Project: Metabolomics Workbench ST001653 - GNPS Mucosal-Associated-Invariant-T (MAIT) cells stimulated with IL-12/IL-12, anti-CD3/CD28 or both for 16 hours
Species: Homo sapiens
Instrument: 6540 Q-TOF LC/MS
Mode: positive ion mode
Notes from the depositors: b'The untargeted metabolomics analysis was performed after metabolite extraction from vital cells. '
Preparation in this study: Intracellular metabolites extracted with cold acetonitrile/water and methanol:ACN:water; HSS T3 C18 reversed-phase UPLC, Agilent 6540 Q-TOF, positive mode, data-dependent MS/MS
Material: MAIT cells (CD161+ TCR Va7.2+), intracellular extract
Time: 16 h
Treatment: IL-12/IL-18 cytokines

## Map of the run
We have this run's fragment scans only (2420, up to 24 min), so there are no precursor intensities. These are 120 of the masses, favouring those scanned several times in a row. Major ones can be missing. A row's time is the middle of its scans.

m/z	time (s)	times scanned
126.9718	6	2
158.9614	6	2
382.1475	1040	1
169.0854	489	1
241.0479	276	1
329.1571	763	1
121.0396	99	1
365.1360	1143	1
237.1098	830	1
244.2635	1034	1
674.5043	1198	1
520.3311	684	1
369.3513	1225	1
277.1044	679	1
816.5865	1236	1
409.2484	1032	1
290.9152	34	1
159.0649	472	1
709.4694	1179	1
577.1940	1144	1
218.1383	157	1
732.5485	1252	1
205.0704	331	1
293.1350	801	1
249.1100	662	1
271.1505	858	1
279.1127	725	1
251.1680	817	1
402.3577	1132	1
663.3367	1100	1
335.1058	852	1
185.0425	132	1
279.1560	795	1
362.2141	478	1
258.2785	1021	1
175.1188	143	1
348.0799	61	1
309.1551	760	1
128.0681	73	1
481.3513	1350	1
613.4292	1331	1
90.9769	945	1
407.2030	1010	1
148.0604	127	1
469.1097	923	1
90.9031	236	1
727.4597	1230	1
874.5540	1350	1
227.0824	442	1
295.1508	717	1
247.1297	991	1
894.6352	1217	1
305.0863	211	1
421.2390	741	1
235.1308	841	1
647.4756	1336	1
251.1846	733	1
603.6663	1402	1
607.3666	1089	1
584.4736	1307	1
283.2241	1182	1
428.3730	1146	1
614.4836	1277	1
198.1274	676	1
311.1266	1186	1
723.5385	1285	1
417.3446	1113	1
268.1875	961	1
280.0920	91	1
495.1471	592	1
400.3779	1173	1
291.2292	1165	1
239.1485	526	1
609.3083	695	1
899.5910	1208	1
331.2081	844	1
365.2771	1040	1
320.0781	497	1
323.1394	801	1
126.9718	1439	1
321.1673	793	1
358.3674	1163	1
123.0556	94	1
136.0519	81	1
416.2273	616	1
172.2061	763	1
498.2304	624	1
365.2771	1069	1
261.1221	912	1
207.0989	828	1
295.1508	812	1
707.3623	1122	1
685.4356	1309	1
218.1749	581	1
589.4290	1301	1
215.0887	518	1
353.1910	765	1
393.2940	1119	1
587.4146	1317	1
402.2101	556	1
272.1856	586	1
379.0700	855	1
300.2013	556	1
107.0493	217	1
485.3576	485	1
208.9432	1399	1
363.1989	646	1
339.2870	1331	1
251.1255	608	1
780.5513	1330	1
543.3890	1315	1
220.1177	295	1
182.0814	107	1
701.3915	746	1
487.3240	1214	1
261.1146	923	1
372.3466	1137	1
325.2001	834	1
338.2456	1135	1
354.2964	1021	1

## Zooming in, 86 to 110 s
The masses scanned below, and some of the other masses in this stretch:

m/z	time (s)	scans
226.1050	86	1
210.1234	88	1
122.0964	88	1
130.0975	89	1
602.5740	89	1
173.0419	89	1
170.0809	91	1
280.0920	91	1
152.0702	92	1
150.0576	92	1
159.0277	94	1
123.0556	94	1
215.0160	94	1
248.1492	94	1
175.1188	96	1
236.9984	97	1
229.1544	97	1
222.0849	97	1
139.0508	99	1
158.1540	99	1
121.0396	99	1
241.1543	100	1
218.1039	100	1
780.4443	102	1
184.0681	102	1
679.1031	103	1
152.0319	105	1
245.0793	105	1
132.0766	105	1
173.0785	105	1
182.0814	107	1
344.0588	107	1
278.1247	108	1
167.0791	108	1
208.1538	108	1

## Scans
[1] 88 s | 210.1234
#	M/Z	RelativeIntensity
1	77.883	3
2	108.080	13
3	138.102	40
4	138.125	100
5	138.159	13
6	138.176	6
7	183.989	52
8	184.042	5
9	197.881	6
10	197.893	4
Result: Best ion formula, uncertain: C10H16N3O2+. A better scan would help confirm this.

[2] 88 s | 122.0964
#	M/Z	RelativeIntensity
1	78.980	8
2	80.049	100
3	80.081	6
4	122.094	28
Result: Likely formula C8H11N ([M+H]+, ion C8H12N+). Estimated probability 0.89.
Fragment ions: m/z 80.049 C5H6N+ (loss of C3H6)
Ranked candidates: 0.18 1-propylpyridin-1-ium, CCC[n+]1ccccc1 as [M]+; 0.03 3-propan-2-ylpyridine, CC(C)c1cccnc1 as [M+H]+; 0.79 something else

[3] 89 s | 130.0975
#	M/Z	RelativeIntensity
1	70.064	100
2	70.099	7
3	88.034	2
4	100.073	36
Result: Likely formula C5H11N3O ([M+H]+, ion C5H12N3O+).

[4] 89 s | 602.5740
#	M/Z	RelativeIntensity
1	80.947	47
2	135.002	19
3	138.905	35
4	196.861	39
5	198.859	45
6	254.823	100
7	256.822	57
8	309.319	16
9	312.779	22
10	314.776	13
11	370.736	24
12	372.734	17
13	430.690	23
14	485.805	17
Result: Likely inorganic or metal-containing ion. Estimated probability 0.65.

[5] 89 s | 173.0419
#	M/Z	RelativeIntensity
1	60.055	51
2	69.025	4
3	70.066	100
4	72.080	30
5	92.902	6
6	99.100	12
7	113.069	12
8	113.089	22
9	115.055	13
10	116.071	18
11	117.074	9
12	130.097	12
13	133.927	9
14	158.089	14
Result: No confident formula. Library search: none.

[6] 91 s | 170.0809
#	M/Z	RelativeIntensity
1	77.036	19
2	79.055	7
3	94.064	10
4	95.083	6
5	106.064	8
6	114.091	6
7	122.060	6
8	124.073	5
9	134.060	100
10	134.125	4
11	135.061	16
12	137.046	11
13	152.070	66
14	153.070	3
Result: [M+H]+ of C8H11NO3, probably pyridoxine, Cc1ncc(CO)c(CO)c1O. Estimated probability 0.89. Class: Pyridines and derivatives.
Fragment ions: m/z 79.055 C6H7+ (loss of C2H5NO3); m/z 106.064 C7H8N+ (loss of CH2O2 + H2O); m/z 114.091 C6H12NO+ (loss of C2O2); m/z 122.060 C7H8NO+ (loss of CH4O2); m/z 134.060 C8H8NO+ (loss of 2 H2O); m/z 152.070 C8H10NO2+ (loss of H2O)
Ranked candidates for C8H11NO3 [M+H]+: 0.89 pyridoxine, Cc1ncc(CO)c(CO)c1O; 0.11 something else

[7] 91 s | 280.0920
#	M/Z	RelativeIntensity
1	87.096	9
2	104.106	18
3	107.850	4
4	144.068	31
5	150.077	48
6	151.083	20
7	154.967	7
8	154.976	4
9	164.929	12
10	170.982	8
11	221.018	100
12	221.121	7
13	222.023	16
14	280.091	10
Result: [M+Na]+ of C8H20NO6P, probably Glycero-3-phosphocholine, C[N+](C)(C)CCOP(=O)([O-])OCC(O)CO. Estimated probability 0.87. Class: Glycerophospholipids.
Fragment ions: m/z 221.018 C5H11NaO6P+ (piece *CCOP(=O)([O-])OCC(O)CO); m/z 280.091 C8H20NNaO6P+ precursor
Ranked candidates for C8H20NO6P [M+Na]+: 0.87 Glycero-3-phosphocholine, C[N+](C)(C)CCOP(=O)([O-])OCC(O)CO; 0.11 beta-glycerylphosphocholine, C[N+](C)(C)CCOP(=O)([O-])OC(CO)CO; 0.02 something else

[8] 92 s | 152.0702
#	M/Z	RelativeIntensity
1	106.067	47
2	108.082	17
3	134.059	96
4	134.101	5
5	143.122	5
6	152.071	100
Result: Comes out with scan 6, and the two masses fit one molecule, C8H11NO3, as [M+H]+ there and [M+H-H2O]+ here. So this ion is probably C8H10NO2+.

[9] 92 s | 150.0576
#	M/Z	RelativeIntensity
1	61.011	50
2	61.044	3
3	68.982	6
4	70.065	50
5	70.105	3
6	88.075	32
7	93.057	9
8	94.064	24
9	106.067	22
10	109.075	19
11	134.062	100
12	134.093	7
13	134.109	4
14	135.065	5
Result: Best ion formula, uncertain: C5H12NO2S+.

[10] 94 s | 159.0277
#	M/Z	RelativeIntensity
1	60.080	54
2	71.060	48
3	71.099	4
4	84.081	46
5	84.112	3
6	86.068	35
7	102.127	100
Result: No confident formula. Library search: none.

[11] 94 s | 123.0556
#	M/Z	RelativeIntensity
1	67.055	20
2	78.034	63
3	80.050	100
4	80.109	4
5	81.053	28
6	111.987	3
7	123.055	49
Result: Best structure, with high confidence: Nicotinamide, NC(=O)c1cccnc1 (C6H6N2O, [M+H]+). Estimated probability 0.93. Class: Pyridines and derivatives.
Fragment ions: m/z 67.055 C5H7+ (loss of CN2O); m/z 78.034 C5H4N+ (loss of CH3NO); m/z 80.050 C5H6N+ (loss of HNCO); m/z 123.055 C6H7N2O+ precursor
Ranked candidates for C6H6N2O [M+H]+: 0.93 Nicotinamide, NC(=O)c1cccnc1; 0.07 something else

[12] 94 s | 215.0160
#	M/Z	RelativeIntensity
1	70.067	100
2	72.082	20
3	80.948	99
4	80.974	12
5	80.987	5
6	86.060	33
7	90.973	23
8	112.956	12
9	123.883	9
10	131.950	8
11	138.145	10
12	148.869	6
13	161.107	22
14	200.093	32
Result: No confident formula. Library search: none.

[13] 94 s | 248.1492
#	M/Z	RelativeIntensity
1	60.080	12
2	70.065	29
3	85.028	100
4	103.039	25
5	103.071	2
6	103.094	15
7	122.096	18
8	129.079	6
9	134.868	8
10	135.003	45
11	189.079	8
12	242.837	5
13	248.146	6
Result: [M+H]+ of CAR 4:0;O, C11H21NO5 (rule-based lipid annotation).
Fragment ions: m/z 60.080 C3H10N+; m/z 70.065 C4H8N+; m/z 85.028 C4H5O2+; m/z 103.039 C4H7O3+; m/z 122.096 C8H12N+; m/z 248.146 C11H22NO5+ precursor

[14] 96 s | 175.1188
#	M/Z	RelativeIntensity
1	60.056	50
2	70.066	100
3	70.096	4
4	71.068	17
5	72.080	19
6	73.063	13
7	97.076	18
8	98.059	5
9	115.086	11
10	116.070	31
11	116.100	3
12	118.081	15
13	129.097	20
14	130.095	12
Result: [M+H]+ of C6H14N4O2, probably Arginine, NC(N)=NCCCC(N)C(=O)O. Estimated probability 0.70. Class: Carboxylic acids and derivatives.
Fragment ions: m/z 70.066 C4H8N+; m/z 72.080 C4H10N+; m/z 97.076 C5H9N2+ (loss of CH6N2O2); m/z 98.059 C5H8NO+ (loss of CH7N3O); m/z 115.086 C5H11N2O+ (loss of CH4N2O); m/z 116.070 C5H10NO2+ (piece *CCCC(N)C(=O)O)
Ranked candidates for C6H14N4O2 [M+H]+: 0.70 Arginine, NC(N)=NCCCC(N)C(=O)O; 0.30 something else

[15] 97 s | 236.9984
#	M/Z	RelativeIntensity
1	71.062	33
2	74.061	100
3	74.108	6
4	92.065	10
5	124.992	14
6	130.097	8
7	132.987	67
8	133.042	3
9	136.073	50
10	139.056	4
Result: Likely inorganic or metal-containing ion. A better scan would help confirm this. Estimated probability 0.78.

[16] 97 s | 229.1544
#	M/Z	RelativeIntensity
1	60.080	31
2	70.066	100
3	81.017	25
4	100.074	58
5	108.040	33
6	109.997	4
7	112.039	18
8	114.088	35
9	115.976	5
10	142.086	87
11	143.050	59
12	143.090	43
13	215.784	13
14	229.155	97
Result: Best ion formula, uncertain: C11H21N2O3+.

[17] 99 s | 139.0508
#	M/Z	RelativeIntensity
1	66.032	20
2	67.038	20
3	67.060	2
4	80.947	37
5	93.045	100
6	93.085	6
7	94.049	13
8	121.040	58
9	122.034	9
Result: Likely formula C6H6N2O2 ([M+H]+, ion C6H7N2O2+). A better scan would help confirm this. Estimated probability 0.92.
Fragment ions: m/z 93.045 C5H5N2+ (loss of CH2O2); m/z 121.040 C6H5N2O+ (loss of H2O)
Ranked candidates for C6H6N2O2 [M+H]+: 0.39 Urocanic acid, O=C(O)C=Cc1cnc[nH]1; 0.09 2-(1H-pyrimidin-6-ylidene)acetic acid, O=C(O)C=C1C=CN=CN1; 0.04 N=C1N=CC=CC1C(=O)O (in silico); 0.48 something else

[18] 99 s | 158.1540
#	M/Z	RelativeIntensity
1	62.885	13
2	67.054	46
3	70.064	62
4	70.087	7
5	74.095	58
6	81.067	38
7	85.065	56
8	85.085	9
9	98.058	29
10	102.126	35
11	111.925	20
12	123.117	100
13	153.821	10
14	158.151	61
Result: Mass differences fit H2O + NH3 to 123.117. No confident formula. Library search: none.

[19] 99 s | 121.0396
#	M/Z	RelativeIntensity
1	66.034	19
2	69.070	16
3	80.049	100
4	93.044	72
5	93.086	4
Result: Appears at about the same time as scan 17, and the two masses fit one molecule, C6H6N2O2, as [M+H]+ there and [M+H-H2O]+ here. So this ion is probably C6H5N2O+.

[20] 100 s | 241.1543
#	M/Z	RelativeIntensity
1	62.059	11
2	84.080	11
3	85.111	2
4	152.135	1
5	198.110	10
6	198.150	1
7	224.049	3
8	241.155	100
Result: Best ion formula, uncertain: C12H21N2O3+. Estimated probability 0.77.
Fragment ions: m/z 62.059 C2H8NO+; m/z 84.080 C5H10N+; m/z 241.155 C12H21N2O3+ precursor
Ranked candidates for C12H20N2O3 [M+H]+: 0.06 CN1CCCC1C(=O)OC(=O)C1CCCN1C; 0.04 COC(=O)C1CCCN1C(=O)C1CCCN1C; 0.03 CC1CCN(C(=O)C2(C)CCCN2)C1C(=O)O; 0.87 something else

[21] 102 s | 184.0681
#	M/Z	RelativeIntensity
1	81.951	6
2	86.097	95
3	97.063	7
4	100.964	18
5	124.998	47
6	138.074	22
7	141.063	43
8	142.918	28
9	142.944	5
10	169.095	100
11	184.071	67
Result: Mass differences fit HNCO to 141.063. No confident formula. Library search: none.

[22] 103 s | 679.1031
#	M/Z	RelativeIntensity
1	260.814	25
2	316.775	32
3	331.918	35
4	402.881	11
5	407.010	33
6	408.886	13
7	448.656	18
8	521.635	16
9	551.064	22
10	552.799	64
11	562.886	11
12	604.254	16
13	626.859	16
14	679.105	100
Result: Likely inorganic or metal-containing ion. Estimated probability 0.65.

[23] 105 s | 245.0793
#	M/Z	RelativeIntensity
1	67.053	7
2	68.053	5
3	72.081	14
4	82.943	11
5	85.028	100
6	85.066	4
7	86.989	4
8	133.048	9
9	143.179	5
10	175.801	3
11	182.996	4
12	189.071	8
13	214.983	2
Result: No confident formula. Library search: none.

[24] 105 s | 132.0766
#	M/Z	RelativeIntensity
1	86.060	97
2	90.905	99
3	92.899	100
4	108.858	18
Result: Likely formula C4H9N3O2 ([M+H]+, ion C4H10N3O2+). Some main peaks are unassigned, so the spectrum may be mixed.

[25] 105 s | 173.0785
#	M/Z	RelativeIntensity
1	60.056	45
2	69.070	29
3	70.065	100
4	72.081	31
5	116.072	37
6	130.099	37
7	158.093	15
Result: No confident formula. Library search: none.

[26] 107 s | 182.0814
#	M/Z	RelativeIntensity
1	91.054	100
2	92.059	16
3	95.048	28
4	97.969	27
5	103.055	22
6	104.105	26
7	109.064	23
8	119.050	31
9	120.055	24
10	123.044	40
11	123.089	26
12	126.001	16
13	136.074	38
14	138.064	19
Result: Composition C9H12NO3+; not identified further. Estimated probability 1.00.
Fragment ions: m/z 91.054 C7H7+ (loss of C2H5NO3); m/z 95.048 C6H7O+ (loss of C3H5NO2); m/z 103.055 C8H7+ (loss of CH5NO3); m/z 119.050 C8H7O+ (loss of CH5NO2); m/z 123.044 C7H7O2+ (loss of C2H5NO)

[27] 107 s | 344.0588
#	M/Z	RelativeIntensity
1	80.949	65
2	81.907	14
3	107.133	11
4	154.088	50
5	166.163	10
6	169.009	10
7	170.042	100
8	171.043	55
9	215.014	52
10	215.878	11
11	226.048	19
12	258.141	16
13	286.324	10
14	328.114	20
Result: Best ion formula, uncertain: C11H15NNaO10+. A better scan would help confirm this.

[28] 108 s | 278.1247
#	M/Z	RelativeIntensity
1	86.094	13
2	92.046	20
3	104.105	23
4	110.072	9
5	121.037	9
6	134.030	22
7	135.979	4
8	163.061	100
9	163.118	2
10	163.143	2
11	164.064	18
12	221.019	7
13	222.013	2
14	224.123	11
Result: [M+H]+ of C12H15N5O3; best candidate, uncertain: Queuine, Nc1nc2[nH]cc(CNC3C=CC(O)C3O)c2c(=O)[nH]1. A better scan would help confirm this. Estimated probability 0.58.
Fragment ions: m/z 163.061 C7H7N4O+
Ranked candidates for C12H15N5O3 [M+H]+: 0.58 Queuine, Nc1nc2[nH]cc(CNC3C=CC(O)C3O)c2c(=O)[nH]1; 0.42 something else

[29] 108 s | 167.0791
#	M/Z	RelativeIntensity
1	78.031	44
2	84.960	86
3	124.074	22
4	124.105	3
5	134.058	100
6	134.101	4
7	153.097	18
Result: Best ion formula, uncertain: C6H12N2NaO2+.

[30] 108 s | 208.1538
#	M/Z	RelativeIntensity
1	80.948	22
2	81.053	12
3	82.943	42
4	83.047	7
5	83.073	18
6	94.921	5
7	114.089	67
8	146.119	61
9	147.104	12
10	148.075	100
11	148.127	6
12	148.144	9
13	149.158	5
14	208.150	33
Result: Best ion formula, uncertain: C9H22NO4+. A better scan would help confirm this. Some main peaks are unassigned, so the spectrum may be mixed.

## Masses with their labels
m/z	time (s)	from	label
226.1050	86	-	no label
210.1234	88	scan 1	tentatively C10H16N3O2+
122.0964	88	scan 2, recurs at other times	probably C8H11N [M+H]+ (perhaps background, or a peak's tail)
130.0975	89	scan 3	probably C5H11N3O [M+H]+
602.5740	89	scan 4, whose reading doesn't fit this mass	no label
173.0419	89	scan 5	no label
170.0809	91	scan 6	likely pyridoxine, C8H11NO3 [M+H]+
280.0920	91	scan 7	likely Glycero-3-phosphocholine, C8H20NO6P [M+Na]+
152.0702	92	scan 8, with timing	probably [M+H-H2O]+ of the molecule that gives 170.0809 (likely pyridoxine)
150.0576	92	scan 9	tentatively C5H12NO2S+
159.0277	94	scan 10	no label
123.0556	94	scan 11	Nicotinamide, C6H6N2O [M+H]+
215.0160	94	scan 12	no label
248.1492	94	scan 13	CAR 4:0;O, C11H21NO5 [M+H]+
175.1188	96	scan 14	likely Arginine, C6H14N4O2 [M+H]+
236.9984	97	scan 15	probably an inorganic or metal-containing ion
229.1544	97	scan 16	tentatively C11H21N2O3+
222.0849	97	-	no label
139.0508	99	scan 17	probably C6H6N2O2 [M+H]+
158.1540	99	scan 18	no label
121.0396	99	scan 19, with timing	probably [M+H-H2O]+ of the molecule that gives 139.0508 (C6H6N2O2)
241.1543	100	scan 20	tentatively C12H21N2O3+
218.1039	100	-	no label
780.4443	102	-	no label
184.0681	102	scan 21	no label
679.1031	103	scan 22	probably an inorganic or metal-containing ion
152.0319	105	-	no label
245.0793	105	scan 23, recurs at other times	no label (perhaps background, or a peak's tail)
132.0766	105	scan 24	probably C4H9N3O2 [M+H]+ (the spectrum may be mixed)
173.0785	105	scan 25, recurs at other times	no label (perhaps background, or a peak's tail)
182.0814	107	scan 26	C9H12NO3+
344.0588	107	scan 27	tentatively C11H15NNaO10+
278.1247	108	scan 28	tentatively Queuine, C12H15N5O3 [M+H]+
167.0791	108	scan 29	tentatively C6H12N2NaO2+
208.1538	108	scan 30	tentatively C9H22NO4+ (the spectrum may be mixed)

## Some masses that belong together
- At 91 s, 2 masses probably come from one molecule, likely pyridoxine (C8H11NO3): 170.0809 [M+H]+ and 152.0702 [M+H-H2O]+.
- At 99 s, 2 masses probably come from one molecule, C6H6N2O2: 139.0508 [M+H]+ and 121.0396 [M+H-H2O]+.